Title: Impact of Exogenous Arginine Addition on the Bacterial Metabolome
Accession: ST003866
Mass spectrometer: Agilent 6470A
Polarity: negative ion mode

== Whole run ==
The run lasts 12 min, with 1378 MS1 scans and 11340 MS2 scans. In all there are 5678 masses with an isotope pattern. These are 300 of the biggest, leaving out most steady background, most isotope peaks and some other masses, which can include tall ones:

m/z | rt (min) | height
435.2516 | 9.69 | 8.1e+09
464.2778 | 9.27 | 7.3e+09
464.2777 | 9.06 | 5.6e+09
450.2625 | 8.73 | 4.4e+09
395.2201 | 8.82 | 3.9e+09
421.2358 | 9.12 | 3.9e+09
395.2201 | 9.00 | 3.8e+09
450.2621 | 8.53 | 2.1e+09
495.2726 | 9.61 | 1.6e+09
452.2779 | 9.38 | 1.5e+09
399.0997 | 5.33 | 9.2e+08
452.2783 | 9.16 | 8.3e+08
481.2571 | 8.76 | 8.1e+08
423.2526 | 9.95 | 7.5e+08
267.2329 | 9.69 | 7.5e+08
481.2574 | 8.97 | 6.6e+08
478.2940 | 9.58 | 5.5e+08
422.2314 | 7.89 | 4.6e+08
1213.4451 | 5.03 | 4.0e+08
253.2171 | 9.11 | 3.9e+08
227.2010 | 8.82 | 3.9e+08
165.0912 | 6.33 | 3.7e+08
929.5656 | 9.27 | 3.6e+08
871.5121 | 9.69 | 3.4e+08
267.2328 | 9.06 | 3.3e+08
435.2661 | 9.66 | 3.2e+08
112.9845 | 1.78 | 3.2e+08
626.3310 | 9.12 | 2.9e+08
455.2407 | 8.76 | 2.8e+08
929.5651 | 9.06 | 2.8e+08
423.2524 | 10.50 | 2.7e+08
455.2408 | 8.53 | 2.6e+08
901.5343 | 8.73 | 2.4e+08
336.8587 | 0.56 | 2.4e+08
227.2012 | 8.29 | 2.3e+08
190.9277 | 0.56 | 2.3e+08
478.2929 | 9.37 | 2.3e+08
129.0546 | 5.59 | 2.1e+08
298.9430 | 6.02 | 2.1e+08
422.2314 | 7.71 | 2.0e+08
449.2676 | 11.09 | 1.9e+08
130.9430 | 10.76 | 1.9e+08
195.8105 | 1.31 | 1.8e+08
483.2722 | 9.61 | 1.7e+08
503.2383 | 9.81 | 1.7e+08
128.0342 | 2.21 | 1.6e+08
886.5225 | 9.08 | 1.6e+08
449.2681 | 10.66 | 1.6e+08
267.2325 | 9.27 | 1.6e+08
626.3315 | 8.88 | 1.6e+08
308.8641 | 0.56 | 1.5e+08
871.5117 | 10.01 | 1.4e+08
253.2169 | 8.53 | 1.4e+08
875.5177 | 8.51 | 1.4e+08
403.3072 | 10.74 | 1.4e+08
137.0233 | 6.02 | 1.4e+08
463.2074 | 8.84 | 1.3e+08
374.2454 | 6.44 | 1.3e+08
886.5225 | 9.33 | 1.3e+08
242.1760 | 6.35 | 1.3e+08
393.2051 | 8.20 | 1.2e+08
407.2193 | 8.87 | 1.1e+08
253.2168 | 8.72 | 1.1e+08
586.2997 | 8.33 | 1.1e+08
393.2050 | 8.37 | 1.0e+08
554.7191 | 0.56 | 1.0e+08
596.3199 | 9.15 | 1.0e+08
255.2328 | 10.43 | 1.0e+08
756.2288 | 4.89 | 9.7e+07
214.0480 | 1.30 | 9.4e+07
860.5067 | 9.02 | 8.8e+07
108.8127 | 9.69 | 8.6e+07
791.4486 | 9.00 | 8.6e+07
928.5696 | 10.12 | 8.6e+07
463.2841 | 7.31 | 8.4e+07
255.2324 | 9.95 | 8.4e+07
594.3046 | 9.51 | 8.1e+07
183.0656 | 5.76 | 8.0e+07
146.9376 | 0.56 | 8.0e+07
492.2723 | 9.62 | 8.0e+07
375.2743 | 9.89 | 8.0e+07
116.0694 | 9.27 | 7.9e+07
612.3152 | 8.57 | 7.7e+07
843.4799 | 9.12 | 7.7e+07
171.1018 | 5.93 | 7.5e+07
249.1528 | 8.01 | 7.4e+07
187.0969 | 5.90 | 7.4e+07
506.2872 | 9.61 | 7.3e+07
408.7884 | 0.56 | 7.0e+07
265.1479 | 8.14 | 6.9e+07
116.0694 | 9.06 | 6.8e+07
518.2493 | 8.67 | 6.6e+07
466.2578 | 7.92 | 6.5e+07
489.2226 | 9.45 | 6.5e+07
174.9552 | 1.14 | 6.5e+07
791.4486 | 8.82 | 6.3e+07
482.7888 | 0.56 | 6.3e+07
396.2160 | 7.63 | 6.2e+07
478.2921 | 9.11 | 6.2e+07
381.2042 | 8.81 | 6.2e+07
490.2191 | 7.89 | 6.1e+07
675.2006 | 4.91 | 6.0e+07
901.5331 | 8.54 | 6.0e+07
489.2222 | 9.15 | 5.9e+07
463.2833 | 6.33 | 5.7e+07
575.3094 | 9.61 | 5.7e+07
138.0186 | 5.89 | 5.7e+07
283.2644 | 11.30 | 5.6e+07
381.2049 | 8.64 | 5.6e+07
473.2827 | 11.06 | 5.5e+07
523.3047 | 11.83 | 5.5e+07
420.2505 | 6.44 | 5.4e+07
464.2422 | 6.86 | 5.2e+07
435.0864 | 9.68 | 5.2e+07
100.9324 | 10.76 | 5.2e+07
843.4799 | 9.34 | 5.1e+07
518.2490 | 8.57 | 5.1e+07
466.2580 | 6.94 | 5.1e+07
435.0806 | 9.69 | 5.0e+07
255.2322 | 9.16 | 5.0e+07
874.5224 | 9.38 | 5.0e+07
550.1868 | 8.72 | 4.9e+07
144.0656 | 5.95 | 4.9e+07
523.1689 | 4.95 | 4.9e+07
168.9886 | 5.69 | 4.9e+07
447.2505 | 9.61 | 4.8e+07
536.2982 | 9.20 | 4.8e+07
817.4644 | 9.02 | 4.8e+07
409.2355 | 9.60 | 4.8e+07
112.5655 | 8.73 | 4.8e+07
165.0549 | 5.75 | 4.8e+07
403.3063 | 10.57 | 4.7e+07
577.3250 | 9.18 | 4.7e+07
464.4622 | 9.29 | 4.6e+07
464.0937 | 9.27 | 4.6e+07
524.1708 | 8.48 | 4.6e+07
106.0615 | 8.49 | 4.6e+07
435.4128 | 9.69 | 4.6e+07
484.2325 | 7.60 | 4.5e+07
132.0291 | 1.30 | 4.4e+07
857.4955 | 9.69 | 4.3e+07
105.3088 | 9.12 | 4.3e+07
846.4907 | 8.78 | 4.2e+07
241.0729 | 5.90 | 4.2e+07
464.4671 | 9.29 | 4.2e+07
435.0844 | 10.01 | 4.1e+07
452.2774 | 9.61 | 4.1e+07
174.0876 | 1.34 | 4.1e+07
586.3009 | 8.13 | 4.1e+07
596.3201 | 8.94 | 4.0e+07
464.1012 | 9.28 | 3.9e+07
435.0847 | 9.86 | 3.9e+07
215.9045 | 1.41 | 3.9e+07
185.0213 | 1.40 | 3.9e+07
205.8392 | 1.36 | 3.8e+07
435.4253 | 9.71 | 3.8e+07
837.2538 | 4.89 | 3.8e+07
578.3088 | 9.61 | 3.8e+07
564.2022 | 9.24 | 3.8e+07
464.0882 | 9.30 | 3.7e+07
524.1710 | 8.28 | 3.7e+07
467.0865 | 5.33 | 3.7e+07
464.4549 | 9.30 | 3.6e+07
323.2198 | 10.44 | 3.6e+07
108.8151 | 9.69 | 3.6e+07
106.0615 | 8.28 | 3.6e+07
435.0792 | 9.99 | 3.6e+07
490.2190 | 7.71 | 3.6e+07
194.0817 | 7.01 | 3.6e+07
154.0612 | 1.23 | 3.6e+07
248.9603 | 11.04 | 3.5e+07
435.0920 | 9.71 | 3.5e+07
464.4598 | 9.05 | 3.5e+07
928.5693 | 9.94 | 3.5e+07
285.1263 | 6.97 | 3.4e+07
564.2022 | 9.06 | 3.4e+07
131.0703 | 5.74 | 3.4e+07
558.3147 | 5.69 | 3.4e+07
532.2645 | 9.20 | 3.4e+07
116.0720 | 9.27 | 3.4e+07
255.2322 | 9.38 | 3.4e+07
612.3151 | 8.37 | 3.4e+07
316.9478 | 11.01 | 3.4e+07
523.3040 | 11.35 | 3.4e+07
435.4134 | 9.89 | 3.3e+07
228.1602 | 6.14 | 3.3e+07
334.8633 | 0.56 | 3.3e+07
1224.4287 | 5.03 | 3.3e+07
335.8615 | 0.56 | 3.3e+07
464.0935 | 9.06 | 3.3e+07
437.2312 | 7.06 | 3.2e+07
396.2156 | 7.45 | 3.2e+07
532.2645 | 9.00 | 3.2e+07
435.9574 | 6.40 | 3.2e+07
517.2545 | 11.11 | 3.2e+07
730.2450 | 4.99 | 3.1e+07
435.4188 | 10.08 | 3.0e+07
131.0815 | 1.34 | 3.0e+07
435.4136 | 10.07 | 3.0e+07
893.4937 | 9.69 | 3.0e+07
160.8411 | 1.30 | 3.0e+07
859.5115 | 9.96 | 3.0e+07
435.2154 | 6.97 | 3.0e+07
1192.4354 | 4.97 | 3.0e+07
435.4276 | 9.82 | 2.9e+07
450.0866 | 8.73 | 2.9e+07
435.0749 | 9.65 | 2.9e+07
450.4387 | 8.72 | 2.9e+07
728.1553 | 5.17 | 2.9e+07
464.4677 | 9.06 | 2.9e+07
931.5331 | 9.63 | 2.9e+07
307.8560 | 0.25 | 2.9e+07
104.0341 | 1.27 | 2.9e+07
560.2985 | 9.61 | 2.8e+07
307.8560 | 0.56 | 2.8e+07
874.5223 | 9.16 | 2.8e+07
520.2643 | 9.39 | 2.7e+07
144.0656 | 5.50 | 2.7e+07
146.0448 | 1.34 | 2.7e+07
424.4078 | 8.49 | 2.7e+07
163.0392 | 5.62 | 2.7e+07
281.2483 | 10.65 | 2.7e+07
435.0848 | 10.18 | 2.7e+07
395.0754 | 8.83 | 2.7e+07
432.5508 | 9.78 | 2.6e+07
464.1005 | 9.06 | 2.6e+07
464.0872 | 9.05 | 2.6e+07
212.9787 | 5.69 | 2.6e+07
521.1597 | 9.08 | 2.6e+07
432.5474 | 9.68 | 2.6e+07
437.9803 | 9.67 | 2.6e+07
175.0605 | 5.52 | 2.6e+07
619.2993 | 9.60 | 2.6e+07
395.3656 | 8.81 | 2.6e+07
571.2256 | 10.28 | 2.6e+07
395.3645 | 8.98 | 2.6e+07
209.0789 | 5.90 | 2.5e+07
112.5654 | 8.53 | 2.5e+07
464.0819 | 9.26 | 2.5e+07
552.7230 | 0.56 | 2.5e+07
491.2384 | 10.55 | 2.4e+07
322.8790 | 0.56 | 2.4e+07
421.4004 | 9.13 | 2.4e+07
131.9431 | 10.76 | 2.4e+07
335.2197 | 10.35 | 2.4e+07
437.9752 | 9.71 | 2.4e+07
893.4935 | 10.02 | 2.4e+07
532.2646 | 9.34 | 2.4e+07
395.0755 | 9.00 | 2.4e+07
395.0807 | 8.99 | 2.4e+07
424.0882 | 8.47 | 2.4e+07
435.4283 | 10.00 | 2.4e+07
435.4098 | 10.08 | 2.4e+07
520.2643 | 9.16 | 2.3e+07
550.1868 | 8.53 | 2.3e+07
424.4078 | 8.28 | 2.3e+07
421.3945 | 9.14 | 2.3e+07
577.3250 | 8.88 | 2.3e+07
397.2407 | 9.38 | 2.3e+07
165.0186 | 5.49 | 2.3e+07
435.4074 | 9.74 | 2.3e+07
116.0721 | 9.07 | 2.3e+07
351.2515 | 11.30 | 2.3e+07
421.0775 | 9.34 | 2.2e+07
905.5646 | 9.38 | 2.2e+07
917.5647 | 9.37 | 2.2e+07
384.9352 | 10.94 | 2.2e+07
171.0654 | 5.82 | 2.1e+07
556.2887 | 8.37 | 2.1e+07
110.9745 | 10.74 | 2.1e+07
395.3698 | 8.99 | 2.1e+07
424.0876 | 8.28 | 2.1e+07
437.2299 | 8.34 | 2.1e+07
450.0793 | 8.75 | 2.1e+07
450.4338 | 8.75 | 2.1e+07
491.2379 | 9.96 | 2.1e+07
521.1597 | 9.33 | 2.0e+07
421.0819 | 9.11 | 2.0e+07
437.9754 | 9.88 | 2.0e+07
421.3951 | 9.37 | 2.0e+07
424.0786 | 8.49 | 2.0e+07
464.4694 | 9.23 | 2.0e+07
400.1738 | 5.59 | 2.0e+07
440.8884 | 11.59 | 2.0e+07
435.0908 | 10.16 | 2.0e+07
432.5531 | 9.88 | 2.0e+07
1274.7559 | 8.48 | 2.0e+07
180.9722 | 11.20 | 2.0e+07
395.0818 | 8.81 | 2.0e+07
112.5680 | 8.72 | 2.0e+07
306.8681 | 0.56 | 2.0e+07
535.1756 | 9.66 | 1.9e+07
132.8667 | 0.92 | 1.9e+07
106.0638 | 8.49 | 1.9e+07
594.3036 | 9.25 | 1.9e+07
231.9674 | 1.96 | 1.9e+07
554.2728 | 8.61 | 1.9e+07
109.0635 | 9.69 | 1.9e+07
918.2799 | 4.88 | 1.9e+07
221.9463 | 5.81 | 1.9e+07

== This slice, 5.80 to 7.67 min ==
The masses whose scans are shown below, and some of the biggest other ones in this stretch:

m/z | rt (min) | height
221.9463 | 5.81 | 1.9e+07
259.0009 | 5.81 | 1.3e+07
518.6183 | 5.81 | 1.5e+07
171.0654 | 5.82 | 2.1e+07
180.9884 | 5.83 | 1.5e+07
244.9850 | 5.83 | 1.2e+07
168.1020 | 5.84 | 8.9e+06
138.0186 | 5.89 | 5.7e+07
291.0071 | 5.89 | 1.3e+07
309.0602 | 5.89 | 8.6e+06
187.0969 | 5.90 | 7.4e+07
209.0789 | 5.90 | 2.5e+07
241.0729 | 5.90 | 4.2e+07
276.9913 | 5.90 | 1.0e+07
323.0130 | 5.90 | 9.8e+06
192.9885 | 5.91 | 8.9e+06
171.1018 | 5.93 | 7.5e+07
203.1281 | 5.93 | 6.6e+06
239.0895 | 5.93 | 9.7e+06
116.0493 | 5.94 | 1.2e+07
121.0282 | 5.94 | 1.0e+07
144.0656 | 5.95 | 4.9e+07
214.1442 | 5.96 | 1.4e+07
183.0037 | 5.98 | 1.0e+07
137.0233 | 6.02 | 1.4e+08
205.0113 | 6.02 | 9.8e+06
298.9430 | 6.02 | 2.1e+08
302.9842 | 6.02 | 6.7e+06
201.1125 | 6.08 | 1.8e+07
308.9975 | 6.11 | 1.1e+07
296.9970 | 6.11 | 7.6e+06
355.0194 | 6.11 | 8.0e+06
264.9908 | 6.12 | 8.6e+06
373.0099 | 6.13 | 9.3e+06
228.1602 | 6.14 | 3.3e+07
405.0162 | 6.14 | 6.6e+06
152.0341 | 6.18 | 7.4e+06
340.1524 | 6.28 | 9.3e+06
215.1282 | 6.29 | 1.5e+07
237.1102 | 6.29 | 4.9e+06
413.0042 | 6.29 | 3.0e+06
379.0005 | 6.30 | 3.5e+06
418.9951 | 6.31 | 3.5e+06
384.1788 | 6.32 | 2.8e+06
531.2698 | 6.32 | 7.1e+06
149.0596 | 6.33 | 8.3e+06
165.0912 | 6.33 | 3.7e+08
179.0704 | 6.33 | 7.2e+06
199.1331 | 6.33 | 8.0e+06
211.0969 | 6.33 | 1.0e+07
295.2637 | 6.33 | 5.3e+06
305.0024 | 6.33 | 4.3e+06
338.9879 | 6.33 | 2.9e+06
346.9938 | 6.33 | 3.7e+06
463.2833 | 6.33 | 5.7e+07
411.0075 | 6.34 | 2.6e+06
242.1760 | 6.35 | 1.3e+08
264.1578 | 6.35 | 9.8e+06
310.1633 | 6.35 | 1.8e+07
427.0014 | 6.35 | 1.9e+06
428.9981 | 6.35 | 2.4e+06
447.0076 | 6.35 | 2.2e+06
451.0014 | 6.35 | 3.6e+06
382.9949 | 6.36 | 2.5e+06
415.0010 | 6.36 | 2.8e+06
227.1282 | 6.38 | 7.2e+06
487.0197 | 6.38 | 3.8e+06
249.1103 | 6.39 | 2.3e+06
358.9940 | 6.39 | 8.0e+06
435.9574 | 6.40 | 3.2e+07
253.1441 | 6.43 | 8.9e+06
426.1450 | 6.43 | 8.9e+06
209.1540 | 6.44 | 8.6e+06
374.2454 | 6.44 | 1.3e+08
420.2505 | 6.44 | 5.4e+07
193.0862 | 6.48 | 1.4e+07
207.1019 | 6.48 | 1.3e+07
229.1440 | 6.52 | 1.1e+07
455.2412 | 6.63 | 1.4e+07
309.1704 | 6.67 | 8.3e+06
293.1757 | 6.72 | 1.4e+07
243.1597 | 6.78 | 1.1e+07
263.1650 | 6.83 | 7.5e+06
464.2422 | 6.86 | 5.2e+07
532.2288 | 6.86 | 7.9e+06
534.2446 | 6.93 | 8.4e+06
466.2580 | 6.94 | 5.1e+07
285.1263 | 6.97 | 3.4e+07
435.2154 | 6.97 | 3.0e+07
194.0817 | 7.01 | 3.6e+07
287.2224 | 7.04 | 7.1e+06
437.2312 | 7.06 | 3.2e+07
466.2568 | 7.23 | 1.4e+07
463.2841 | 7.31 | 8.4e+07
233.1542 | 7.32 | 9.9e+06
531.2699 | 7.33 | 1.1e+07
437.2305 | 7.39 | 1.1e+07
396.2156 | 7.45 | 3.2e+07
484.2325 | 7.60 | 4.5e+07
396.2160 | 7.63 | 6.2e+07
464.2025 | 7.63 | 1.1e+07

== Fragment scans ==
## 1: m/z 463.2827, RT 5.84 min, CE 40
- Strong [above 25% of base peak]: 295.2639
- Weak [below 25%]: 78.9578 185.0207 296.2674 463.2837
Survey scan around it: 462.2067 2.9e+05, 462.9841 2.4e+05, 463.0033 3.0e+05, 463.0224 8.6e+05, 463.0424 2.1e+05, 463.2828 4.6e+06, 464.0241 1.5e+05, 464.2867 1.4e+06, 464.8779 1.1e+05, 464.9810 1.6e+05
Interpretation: C23H44O7P-; most likely C23H45O7P as [M-H]-. No structure assigned. (p = 0.94).
Peaks: 295.2639 C19H35O2-; 463.2837 C23H44O7P- precursor

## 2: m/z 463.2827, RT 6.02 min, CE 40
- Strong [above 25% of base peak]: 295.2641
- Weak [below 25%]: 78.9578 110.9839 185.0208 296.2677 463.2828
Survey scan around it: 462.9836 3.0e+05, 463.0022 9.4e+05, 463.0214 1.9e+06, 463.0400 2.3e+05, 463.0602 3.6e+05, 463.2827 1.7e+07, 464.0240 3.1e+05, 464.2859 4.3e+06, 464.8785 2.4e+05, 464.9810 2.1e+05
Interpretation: C23H44O7P-; most likely C23H45O7P as [M-H]-. No structure assigned. (p = 0.94). Class: Glycerophospholipids.
Peaks: 295.2641 C19H35O2-; 463.2828 C23H44O7P- precursor

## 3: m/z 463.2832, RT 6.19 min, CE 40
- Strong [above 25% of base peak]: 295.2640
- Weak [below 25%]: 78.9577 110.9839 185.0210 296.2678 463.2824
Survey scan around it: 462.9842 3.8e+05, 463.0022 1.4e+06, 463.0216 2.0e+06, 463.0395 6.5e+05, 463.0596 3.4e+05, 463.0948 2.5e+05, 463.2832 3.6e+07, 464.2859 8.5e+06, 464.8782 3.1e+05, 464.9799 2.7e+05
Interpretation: C23H44O7P-; most likely C23H45O7P as [M-H]-. No structure assigned. (p = 0.94).
Peaks: 295.2640 C19H35O2-; 463.2824 C23H44O7P- precursor

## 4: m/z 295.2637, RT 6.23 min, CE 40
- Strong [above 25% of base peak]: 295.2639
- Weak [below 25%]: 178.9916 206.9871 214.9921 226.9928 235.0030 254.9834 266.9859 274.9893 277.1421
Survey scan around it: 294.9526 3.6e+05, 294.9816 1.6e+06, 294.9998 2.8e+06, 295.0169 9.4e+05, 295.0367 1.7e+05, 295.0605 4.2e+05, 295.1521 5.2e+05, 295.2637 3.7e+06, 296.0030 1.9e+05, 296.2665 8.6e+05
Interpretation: C19H35O2-; most likely C19H36O2 as [M-H]-. No structure assigned. The spectrum may be mixed.

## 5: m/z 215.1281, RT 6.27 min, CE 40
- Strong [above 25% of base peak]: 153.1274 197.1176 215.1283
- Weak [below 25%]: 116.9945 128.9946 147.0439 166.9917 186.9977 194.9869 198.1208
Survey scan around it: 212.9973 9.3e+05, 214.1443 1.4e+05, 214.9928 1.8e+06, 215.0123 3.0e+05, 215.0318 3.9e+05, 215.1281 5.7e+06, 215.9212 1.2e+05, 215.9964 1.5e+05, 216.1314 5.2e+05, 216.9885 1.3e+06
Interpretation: C11H19O4-; most likely C11H20O4 as [M-H]-. No structure assigned. (p = 0.99). Class: Fatty Acyls.
Structure candidates for C11H20O4 [M-H]-, most likely first: 0.29 Undecanedioic acid, O=C(O)CCCCCCCCCC(=O)O; 0.71 none of these
Peaks: 153.1274 C10H17O- loss of CH2O3; 197.1176 C11H17O3- loss of H2O; 215.1283 C11H19O4- precursor

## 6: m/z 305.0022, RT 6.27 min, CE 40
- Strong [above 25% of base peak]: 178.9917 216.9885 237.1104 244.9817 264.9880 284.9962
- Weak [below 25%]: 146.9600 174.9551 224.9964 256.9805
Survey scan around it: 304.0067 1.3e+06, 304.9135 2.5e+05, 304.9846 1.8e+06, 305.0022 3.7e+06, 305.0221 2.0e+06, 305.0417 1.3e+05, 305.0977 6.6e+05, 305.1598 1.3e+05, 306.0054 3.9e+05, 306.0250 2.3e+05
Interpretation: Likely metal adduct ion. (p = 0.66) The spectrum may be mixed.

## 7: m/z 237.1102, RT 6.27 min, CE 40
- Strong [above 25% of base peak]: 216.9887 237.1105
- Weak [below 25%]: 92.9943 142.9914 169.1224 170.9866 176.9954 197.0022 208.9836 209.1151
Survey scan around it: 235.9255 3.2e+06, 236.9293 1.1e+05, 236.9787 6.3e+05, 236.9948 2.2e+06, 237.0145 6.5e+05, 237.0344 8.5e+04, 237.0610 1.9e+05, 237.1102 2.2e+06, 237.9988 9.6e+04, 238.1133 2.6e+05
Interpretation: Comes out with scan 5, and the two masses fit one molecule, C11H20O4, as [M-H]- there and [M+Na-2H]- here. So this ion is probably C11H18NaO4-.

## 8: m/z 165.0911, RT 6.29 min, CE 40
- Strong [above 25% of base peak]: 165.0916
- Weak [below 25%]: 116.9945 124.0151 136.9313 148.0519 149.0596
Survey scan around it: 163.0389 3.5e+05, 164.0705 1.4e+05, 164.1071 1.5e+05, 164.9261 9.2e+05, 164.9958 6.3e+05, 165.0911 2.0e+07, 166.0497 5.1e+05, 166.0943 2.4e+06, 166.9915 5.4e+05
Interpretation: C10H13O2-; most likely C10H14O2 as [M-H]-. No structure assigned.

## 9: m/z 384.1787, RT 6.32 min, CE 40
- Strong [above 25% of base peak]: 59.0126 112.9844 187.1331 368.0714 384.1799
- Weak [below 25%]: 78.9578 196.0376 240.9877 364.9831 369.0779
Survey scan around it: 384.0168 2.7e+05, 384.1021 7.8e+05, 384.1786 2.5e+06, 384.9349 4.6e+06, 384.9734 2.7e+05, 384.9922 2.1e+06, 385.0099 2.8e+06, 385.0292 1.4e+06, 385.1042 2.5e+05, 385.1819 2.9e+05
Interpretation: The ion is C15H31NO8P-.

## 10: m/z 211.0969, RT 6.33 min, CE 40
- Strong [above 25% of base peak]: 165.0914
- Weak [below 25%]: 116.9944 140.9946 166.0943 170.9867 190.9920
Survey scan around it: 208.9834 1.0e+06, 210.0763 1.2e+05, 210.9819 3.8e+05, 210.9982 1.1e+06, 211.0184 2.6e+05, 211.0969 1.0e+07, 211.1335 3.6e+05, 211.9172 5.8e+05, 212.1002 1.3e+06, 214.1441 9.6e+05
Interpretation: The ion is C11H15O4-. (p = 0.97).
Peaks: 165.0914 C10H13O2- loss of CH2O2

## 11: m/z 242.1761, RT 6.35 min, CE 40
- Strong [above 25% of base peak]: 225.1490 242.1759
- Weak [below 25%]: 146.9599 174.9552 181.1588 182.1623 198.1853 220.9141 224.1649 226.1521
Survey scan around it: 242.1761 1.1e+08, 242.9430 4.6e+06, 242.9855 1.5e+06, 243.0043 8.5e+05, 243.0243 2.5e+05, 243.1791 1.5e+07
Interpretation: The ion is C13H24NO3-. (p = 1.00).
Peaks: 181.1588 C12H21O- loss of CH3NO2; 198.1853 C12H24NO- loss of CO2; 224.1649 C13H22NO2- loss of H2O; 225.1490 C13H21O3- loss of NH3; 242.1759 C13H24NO3- precursor

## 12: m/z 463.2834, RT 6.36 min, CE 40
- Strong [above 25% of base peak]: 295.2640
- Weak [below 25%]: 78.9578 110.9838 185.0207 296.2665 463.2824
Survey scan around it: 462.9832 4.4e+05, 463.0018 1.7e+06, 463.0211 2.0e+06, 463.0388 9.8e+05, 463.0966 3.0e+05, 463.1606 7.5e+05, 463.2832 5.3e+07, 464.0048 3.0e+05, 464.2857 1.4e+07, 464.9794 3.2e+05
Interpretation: C23H44O7P-; most likely C23H45O7P as [M-H]-. No structure assigned. (p = 0.94).
Peaks: 295.2640 C19H35O2-; 463.2824 C23H44O7P- precursor

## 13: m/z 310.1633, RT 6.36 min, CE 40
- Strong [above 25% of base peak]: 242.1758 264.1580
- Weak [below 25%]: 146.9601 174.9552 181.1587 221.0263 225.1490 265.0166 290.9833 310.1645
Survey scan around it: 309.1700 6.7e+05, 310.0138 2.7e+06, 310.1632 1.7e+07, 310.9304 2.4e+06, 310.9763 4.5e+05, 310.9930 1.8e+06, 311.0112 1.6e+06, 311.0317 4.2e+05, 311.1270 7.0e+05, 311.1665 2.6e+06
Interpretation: The ion is C14H25NNaO5-. (p = 0.98). Class: Fatty Acyls. Another ion of the same compound would help confirm this.
Peaks: 181.1587 C12H21O-; 225.1490 C13H21O3- loss of CH4NNaO2; 242.1758 C13H24NO3- loss of CHNaO2; 264.1580 C13H23NNaO3- loss of CH2O2; 310.1645 C14H25NNaO5- precursor

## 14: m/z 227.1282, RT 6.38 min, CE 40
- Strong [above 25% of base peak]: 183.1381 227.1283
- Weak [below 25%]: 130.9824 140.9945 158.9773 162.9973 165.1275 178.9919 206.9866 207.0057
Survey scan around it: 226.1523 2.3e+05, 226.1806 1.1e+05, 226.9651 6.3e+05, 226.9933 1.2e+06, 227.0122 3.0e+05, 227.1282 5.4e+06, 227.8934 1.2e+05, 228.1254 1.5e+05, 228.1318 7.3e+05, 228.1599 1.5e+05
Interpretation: C12H19O4-; most likely C12H20O4 as [M-H]-. No structure assigned. (p = 0.98).
Peaks: 165.1275 C11H17O- loss of CH2O3; 183.1381 C11H19O2- loss of CO2; 227.1283 C12H19O4- precursor

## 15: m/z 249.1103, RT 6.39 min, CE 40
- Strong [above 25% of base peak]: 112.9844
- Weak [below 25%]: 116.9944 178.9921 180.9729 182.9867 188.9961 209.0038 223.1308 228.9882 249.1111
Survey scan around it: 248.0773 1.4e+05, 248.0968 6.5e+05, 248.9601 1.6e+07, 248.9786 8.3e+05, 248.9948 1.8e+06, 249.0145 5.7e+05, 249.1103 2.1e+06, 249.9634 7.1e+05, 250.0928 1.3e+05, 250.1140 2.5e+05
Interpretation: Comes out with scan 14, and together they fit one molecule, C12H20O4, as [M-H]- there and [M+Na-2H]- here. That would make the ion C12H18NaO4-.
Peaks: 112.9844 C2H2NaO4-; 249.1111 C12H18NaO4- precursor

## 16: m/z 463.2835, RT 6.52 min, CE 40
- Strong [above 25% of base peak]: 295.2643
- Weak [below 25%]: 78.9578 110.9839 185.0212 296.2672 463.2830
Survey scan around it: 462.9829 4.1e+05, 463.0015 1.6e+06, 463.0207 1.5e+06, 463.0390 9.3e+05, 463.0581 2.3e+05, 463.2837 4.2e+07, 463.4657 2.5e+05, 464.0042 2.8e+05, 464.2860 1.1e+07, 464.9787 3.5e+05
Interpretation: C23H44O7P-; most likely C23H45O7P as [M-H]-. No structure assigned. (p = 0.94). Class: Glycerophospholipids.
Peaks: 295.2643 C19H35O2-; 463.2830 C23H44O7P- precursor

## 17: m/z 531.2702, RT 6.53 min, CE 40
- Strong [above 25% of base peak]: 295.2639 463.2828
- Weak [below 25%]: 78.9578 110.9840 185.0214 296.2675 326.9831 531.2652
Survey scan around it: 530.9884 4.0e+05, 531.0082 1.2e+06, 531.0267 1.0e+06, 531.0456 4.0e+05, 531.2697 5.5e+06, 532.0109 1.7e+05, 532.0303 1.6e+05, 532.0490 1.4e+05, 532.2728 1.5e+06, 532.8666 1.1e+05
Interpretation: This mass peaks at the same time as that of scan 1, and together they fit one molecule, C23H45O7P, as [M-H]- there and [M-H+HCOONa]- here. That would make the ion C24H45NaO9P-.
Peaks: 78.9578 O3P-; 295.2639 C19H35O2-; 463.2828 C23H44O7P- loss of CHNaO2; 531.2652 C24H45NaO9P- precursor

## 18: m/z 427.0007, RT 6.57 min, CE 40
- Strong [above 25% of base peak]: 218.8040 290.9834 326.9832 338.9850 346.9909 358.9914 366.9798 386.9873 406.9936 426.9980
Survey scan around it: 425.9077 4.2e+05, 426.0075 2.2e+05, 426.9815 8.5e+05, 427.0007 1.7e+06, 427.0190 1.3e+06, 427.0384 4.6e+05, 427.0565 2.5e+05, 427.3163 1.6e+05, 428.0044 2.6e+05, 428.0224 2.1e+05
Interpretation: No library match. Formula: undetermined. Precursor loses HF to 406.9936, C2H4O2 to 366.9798. The spectrum may be mixed.

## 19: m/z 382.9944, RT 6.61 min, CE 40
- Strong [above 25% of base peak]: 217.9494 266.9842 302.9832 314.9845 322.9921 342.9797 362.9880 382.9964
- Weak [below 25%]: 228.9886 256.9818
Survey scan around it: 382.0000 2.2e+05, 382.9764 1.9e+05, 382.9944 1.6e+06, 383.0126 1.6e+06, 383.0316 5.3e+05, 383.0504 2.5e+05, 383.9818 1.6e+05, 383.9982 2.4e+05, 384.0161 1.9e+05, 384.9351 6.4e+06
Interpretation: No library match. Formula: undetermined. Precursor loses HF to 362.9880. The spectrum may be mixed.

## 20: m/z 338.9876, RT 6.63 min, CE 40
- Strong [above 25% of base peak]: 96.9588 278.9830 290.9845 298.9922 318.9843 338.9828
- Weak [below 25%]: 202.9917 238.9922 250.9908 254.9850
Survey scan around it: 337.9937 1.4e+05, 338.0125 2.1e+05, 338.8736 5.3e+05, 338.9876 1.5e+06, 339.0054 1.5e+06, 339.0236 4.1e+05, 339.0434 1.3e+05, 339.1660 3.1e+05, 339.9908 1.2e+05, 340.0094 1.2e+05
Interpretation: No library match. Formula: undetermined. Precursor loses CH4S to 290.9845. The spectrum may be mixed.

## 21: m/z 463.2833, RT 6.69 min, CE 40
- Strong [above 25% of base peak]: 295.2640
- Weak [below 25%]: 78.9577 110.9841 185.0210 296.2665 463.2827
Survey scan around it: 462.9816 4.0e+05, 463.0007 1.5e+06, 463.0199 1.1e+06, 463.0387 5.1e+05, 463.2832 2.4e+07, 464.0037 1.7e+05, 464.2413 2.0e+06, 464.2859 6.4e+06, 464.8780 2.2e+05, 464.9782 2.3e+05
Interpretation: C23H44O7P-; most likely C23H45O7P as [M-H]-. No structure assigned. (p = 0.94).
Peaks: 295.2640 C19H35O2-; 463.2827 C23H44O7P- precursor

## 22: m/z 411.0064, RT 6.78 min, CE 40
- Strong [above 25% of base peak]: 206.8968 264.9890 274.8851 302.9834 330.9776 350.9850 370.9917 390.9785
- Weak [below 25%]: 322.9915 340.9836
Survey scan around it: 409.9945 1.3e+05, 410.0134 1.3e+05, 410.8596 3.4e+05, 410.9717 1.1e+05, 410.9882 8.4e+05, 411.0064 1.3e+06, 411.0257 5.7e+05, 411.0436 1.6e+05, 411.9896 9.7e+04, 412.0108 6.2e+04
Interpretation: Likely inorganic or metal-containing ion. A better scan would help confirm this. (p = 0.78) The spectrum may be mixed.

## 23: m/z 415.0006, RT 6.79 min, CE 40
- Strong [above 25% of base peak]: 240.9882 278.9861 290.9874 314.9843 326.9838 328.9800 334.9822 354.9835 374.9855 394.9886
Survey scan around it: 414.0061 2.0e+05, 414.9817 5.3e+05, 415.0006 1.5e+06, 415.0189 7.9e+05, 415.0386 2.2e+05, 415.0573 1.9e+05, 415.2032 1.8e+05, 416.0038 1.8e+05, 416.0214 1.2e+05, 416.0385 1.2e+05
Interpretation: Likely inorganic or metal-containing ion. A better scan would help confirm this. (p = 0.78) The spectrum may be mixed.

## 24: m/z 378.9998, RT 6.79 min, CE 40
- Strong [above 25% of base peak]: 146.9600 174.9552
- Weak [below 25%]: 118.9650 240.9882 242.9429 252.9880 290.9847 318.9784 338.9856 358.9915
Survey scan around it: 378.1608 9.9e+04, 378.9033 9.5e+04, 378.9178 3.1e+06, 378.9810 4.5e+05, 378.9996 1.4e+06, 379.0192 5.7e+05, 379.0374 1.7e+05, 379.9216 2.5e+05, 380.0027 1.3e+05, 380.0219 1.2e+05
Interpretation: Likely inorganic or metal-containing ion. (p = 0.80) The spectrum may be mixed.

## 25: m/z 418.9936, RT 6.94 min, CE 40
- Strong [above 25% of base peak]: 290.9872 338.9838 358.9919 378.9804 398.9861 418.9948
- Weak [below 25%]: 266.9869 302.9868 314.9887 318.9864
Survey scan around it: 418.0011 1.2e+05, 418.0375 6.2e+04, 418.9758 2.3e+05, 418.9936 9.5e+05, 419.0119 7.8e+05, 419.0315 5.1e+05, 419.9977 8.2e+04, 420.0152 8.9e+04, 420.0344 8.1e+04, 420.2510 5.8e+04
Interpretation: Likely metal adduct ion. (p = 0.58) The spectrum may be mixed.

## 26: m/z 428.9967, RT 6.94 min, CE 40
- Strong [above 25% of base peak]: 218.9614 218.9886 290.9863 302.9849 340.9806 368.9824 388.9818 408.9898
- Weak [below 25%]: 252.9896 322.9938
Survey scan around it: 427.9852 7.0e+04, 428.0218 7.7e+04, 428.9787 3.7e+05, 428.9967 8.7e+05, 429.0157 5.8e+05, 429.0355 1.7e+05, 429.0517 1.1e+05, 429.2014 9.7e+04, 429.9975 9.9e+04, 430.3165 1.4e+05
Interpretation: Likely inorganic or metal-containing ion. A better scan would help confirm this. (p = 0.78) The spectrum may be mixed.

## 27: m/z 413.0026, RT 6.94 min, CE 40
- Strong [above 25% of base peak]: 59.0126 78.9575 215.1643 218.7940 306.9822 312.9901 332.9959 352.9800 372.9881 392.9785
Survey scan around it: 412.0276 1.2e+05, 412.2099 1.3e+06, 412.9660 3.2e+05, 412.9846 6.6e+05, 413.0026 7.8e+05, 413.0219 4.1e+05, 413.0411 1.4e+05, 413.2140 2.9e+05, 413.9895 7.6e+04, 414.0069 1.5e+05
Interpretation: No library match. Formula: undetermined. Precursor loses C2H4O2 to 352.9800. The spectrum may be mixed.

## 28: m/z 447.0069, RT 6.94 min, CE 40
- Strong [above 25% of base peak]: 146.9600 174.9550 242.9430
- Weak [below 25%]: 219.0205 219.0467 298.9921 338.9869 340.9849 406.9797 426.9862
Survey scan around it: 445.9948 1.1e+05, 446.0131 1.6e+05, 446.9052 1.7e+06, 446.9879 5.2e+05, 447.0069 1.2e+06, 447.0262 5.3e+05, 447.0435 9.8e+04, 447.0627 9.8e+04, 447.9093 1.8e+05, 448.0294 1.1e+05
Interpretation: Likely inorganic or metal-containing ion. (p = 0.80) The spectrum may be mixed.

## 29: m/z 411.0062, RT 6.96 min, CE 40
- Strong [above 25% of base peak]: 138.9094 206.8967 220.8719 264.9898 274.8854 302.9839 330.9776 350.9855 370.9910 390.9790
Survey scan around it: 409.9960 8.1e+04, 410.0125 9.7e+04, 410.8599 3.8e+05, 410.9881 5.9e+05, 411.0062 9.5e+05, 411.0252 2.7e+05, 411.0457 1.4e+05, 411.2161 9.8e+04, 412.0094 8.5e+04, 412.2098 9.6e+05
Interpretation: Likely inorganic or metal-containing ion. (p = 0.80) The spectrum may be mixed.

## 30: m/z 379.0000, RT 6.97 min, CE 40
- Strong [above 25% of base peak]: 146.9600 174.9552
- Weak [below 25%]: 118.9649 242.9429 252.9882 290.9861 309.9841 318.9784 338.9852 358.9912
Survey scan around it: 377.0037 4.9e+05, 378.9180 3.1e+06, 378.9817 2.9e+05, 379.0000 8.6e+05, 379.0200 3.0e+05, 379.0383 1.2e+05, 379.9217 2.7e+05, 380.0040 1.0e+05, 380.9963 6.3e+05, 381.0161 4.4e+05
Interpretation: Likely inorganic or metal-containing ion. (p = 0.80) The spectrum may be mixed.

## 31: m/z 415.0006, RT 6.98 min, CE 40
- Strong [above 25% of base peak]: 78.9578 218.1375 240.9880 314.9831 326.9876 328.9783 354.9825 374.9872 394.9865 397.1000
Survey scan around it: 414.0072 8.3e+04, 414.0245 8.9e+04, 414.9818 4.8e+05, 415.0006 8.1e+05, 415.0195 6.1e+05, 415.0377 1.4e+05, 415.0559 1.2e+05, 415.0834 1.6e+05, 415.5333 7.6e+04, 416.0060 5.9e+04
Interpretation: Likely inorganic or metal-containing ion. A better scan would help confirm this. (p = 0.78) The spectrum may be mixed.

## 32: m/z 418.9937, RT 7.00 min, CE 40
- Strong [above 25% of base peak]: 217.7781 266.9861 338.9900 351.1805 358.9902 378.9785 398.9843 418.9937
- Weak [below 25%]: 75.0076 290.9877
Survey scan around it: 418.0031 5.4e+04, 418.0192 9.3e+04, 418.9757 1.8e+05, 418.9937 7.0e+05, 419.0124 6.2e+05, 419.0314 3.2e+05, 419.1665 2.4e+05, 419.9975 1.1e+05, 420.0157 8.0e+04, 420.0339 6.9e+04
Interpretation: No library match. Formula: undetermined. Precursor loses HF to 398.9843. The spectrum may be mixed.

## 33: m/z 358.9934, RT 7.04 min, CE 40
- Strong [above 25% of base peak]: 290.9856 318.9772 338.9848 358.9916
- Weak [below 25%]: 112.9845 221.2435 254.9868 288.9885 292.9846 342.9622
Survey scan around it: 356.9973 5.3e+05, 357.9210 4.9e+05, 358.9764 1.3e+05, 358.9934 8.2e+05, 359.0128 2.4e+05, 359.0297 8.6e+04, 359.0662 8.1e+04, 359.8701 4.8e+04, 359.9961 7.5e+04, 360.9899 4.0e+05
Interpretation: Likely inorganic or metal-containing ion. A better scan would help confirm this. (p = 0.78)

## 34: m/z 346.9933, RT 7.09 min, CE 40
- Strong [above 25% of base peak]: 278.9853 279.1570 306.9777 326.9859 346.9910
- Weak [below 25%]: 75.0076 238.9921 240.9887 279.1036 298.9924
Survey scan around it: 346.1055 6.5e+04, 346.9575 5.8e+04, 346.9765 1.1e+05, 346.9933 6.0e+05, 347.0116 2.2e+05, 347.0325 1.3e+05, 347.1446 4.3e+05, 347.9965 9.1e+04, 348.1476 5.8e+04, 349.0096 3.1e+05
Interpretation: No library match. Formula: undetermined. Precursor loses HF to 326.9859. The spectrum may be mixed.

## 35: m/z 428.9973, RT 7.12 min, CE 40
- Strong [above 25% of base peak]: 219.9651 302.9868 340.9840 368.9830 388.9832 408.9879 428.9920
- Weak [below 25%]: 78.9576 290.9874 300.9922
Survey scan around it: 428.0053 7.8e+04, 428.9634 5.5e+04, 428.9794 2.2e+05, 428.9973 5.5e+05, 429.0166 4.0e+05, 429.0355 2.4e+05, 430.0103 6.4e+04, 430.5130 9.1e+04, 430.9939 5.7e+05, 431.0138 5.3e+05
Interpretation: Likely inorganic or metal-containing ion. (p = 0.80) The spectrum may be mixed.

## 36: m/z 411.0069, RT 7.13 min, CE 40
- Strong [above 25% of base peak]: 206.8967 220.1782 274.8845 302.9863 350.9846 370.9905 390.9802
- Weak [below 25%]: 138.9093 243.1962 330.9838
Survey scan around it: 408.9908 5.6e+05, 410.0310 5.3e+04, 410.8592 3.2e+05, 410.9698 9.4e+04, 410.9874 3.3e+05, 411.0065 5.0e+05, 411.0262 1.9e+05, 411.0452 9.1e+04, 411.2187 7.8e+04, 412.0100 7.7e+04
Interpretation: Likely inorganic or metal-containing ion. (p = 0.80) The spectrum may be mixed.

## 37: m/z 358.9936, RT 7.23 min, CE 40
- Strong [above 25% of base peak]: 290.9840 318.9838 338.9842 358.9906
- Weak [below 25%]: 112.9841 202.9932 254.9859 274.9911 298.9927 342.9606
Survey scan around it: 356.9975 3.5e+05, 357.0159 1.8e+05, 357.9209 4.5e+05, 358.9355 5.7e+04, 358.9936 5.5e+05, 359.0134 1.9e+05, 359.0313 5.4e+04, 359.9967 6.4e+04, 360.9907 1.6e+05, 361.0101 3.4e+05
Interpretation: Likely inorganic or metal-containing ion. (p = 0.80)

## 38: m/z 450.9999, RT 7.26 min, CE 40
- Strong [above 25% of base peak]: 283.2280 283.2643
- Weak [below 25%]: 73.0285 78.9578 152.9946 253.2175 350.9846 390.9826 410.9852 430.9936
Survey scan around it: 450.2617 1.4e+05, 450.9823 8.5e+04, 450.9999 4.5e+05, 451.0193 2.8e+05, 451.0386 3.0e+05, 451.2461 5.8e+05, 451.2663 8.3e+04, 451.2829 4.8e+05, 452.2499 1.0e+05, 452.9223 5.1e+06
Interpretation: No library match. Formula: undetermined. The spectrum may be mixed.

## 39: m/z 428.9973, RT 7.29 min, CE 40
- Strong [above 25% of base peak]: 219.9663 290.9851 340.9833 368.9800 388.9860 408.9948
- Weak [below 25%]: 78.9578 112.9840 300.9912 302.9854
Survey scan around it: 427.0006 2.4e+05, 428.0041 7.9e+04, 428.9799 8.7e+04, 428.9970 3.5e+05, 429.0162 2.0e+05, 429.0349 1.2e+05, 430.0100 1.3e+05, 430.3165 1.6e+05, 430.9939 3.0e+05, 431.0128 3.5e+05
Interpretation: Likely inorganic or metal-containing ion. (p = 0.80) The spectrum may be mixed.

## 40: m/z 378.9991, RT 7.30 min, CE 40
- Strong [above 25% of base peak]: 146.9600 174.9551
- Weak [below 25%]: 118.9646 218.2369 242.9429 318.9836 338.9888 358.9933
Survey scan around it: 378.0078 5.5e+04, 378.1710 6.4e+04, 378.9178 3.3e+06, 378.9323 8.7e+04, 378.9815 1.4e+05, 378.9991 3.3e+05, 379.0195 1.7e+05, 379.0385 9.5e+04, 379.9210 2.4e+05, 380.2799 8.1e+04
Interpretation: Likely inorganic or metal-containing ion. (p = 0.80) The spectrum may be mixed.

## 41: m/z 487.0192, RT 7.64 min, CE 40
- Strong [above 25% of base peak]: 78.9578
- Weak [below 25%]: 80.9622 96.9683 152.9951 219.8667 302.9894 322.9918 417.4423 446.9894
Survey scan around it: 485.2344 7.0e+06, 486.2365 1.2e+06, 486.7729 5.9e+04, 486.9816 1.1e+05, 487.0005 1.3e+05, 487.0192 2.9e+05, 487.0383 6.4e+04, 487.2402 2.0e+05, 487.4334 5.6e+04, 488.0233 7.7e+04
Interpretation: Likely inorganic or metal-containing ion. (p = 0.80) The spectrum may be mixed.

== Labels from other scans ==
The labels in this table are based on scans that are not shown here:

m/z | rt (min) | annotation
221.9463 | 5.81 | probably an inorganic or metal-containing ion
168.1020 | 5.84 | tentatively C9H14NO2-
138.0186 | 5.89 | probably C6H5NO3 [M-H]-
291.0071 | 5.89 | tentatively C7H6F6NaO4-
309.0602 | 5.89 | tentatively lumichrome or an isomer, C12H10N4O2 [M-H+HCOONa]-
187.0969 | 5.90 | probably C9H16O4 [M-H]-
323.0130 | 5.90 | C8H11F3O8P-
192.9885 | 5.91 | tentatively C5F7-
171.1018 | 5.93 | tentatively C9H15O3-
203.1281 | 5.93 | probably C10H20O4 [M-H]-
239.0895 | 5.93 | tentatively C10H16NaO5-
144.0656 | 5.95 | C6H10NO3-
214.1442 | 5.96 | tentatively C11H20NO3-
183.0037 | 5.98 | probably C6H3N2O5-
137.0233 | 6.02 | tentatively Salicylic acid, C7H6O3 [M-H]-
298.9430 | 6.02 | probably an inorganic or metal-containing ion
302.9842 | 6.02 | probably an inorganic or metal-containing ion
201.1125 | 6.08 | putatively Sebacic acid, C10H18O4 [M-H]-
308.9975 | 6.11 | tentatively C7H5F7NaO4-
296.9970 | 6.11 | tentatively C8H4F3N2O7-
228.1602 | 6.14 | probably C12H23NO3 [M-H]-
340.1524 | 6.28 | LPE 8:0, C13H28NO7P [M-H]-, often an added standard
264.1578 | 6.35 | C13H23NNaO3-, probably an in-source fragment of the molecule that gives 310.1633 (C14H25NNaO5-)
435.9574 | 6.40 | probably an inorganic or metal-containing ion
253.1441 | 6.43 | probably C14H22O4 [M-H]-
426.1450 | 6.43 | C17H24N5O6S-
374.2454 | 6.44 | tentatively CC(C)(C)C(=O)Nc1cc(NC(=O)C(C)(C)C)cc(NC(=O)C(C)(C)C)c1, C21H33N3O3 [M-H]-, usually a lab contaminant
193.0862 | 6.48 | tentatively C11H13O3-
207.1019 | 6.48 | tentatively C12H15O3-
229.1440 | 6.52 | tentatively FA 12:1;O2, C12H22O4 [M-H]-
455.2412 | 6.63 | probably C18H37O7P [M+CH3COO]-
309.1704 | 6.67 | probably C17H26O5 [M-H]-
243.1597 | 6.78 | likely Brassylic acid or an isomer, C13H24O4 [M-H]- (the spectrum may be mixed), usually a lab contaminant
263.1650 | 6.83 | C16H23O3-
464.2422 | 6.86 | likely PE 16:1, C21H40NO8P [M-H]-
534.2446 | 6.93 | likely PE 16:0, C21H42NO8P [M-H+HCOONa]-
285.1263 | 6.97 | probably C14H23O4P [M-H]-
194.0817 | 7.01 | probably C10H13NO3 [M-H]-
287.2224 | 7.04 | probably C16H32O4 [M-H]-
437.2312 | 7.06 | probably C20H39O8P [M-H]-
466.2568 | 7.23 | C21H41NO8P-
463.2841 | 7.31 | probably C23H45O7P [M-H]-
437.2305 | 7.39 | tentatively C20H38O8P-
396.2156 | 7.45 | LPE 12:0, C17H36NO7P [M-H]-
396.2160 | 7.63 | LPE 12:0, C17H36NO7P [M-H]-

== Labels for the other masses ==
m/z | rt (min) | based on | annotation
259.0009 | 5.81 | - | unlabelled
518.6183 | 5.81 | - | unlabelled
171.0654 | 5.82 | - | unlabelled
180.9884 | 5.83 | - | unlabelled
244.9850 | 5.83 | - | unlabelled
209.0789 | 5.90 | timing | probably [M+Na-2H]- of the molecule that gives 187.0969 (C9H16O4)
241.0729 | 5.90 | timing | probably [M-H]- of the molecule that gives 309.0602 (tentatively lumichrome or an isomer)
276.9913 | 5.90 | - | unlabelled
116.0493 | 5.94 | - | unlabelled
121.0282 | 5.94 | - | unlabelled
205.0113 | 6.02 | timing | probably [M-H+HCOONa]- of the molecule that gives 137.0233 (tentatively Salicylic acid)
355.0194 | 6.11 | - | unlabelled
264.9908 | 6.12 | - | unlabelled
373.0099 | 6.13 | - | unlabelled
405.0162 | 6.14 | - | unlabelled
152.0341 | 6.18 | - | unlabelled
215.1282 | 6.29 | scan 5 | probably C11H20O4 [M-H]-
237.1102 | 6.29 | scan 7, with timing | probably [M+Na-2H]- of the molecule that gives 215.1282 (C11H20O4)
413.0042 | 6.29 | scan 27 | unlabelled
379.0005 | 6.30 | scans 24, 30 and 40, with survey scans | probably an isotope peak of 377.0036
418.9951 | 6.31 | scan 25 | probably a metal adduct ion
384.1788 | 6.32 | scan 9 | probably C15H31NO8P-
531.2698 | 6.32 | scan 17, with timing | probably [M-H+HCOONa]- of the molecule that gives 463.2833 (C23H45O7P)
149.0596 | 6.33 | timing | probably an in-source fragment of the molecule that gives 165.0912 (C10H14O2)
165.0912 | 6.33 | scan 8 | probably C10H14O2 [M-H]-
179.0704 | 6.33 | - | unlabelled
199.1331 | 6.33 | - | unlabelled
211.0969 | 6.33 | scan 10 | C11H15O4-
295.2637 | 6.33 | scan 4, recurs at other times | probably C19H36O2 [M-H]- (the spectrum may be mixed) (perhaps background, or a peak's tail)
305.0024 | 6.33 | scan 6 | probably a metal adduct ion
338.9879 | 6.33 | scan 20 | unlabelled
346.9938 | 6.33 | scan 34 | unlabelled
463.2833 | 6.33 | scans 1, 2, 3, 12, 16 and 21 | probably C23H45O7P [M-H]-
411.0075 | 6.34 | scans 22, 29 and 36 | probably an inorganic or metal-containing ion
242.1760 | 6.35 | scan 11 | C13H24NO3-
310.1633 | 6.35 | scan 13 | probably C14H25NNaO5-
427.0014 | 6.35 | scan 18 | unlabelled
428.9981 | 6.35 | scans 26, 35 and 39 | probably an inorganic or metal-containing ion
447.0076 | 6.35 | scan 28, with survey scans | probably an isotope peak of 445.0107
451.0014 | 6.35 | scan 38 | unlabelled
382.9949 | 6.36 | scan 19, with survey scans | probably an isotope peak of 380.9977
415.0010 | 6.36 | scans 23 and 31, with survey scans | probably an isotope peak of 413.0042
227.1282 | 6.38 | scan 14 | probably C12H20O4 [M-H]-
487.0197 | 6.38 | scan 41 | probably an inorganic or metal-containing ion
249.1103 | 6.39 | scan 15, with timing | probably [M+Na-2H]- of the molecule that gives 227.1282 (C12H20O4)
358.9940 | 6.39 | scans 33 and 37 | probably an inorganic or metal-containing ion
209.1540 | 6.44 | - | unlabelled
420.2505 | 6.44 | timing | probably [M+HCOO]- of the molecule that gives 374.2454 (C21H33N3O3), usually a lab contaminant
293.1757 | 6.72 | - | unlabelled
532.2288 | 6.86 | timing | probably [M-H+HCOONa]- of the molecule that gives 464.2422 (likely PE 16:1)
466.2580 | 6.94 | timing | probably [M-H]- of the molecule that gives 534.2446 (likely PE 16:0)
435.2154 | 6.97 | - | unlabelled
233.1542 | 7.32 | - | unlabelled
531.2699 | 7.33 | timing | probably [M-H+HCOONa]- of the molecule that gives 463.2841 (C23H45O7P)
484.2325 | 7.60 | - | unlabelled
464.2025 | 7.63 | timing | probably [M-H+HCOONa]- of the molecule that gives 396.2160 (LPE 12:0)

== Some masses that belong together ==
- At 5.89 min, 2 masses probably come from one molecule, tentatively lumichrome or an isomer (C12H10N4O2): 309.0602 [M-H+HCOONa]- and 241.0729 [M-H]-.
- At 5.90 min, 2 masses probably come from one molecule, C9H16O4: 187.0969 [M-H]- and 209.0789 [M+Na-2H]-.
- At 6.02 min, 2 masses probably come from one molecule, tentatively Salicylic acid (C7H6O3): 137.0233 [M-H]- and 205.0113 [M-H+HCOONa]-.
- At 6.29 min, 2 masses probably come from one molecule, C11H20O4: 215.1282 [M-H]- and 237.1102 [M+Na-2H]-.
- At 6.33 min, 2 masses probably come from one molecule, C10H14O2: 165.0912 [M-H]- and 149.0596 fragment.
- At 6.33 min, 2 masses probably come from one molecule, C23H45O7P: 463.2833 [M-H]- and 531.2698 [M-H+HCOONa]-.
- At 6.38 min, 2 masses probably come from one molecule, C12H20O4: 227.1282 [M-H]- and 249.1103 [M+Na-2H]-.
- At 6.44 min, 2 masses probably come from one molecule, tentatively CC(C)(C)C(=O)Nc1cc(NC(=O)C(C)(C)C)cc(NC(=O)C(C)(C)C)c1 (C21H33N3O3), usually a lab contaminant: 374.2454 [M-H]- and 420.2505 [M+HCOO]-.
- At 6.86 min, 2 masses probably come from one molecule, likely PE 16:1 (C21H40NO8P): 464.2422 [M-H]- and 532.2288 [M-H+HCOONa]-.
- At 6.93 min, 2 masses probably come from one molecule, likely PE 16:0 (C21H42NO8P): 534.2446 [M-H+HCOONa]- and 466.2580 [M-H]-.
- At 7.31 min, 2 masses probably come from one molecule, C23H45O7P: 463.2841 [M-H]- and 531.2699 [M-H+HCOONa]-.
- At 7.63 min, 2 masses probably come from one molecule, LPE 12:0 (C17H36NO7P): 396.2160 [M-H]- and 464.2025 [M-H+HCOONa]-.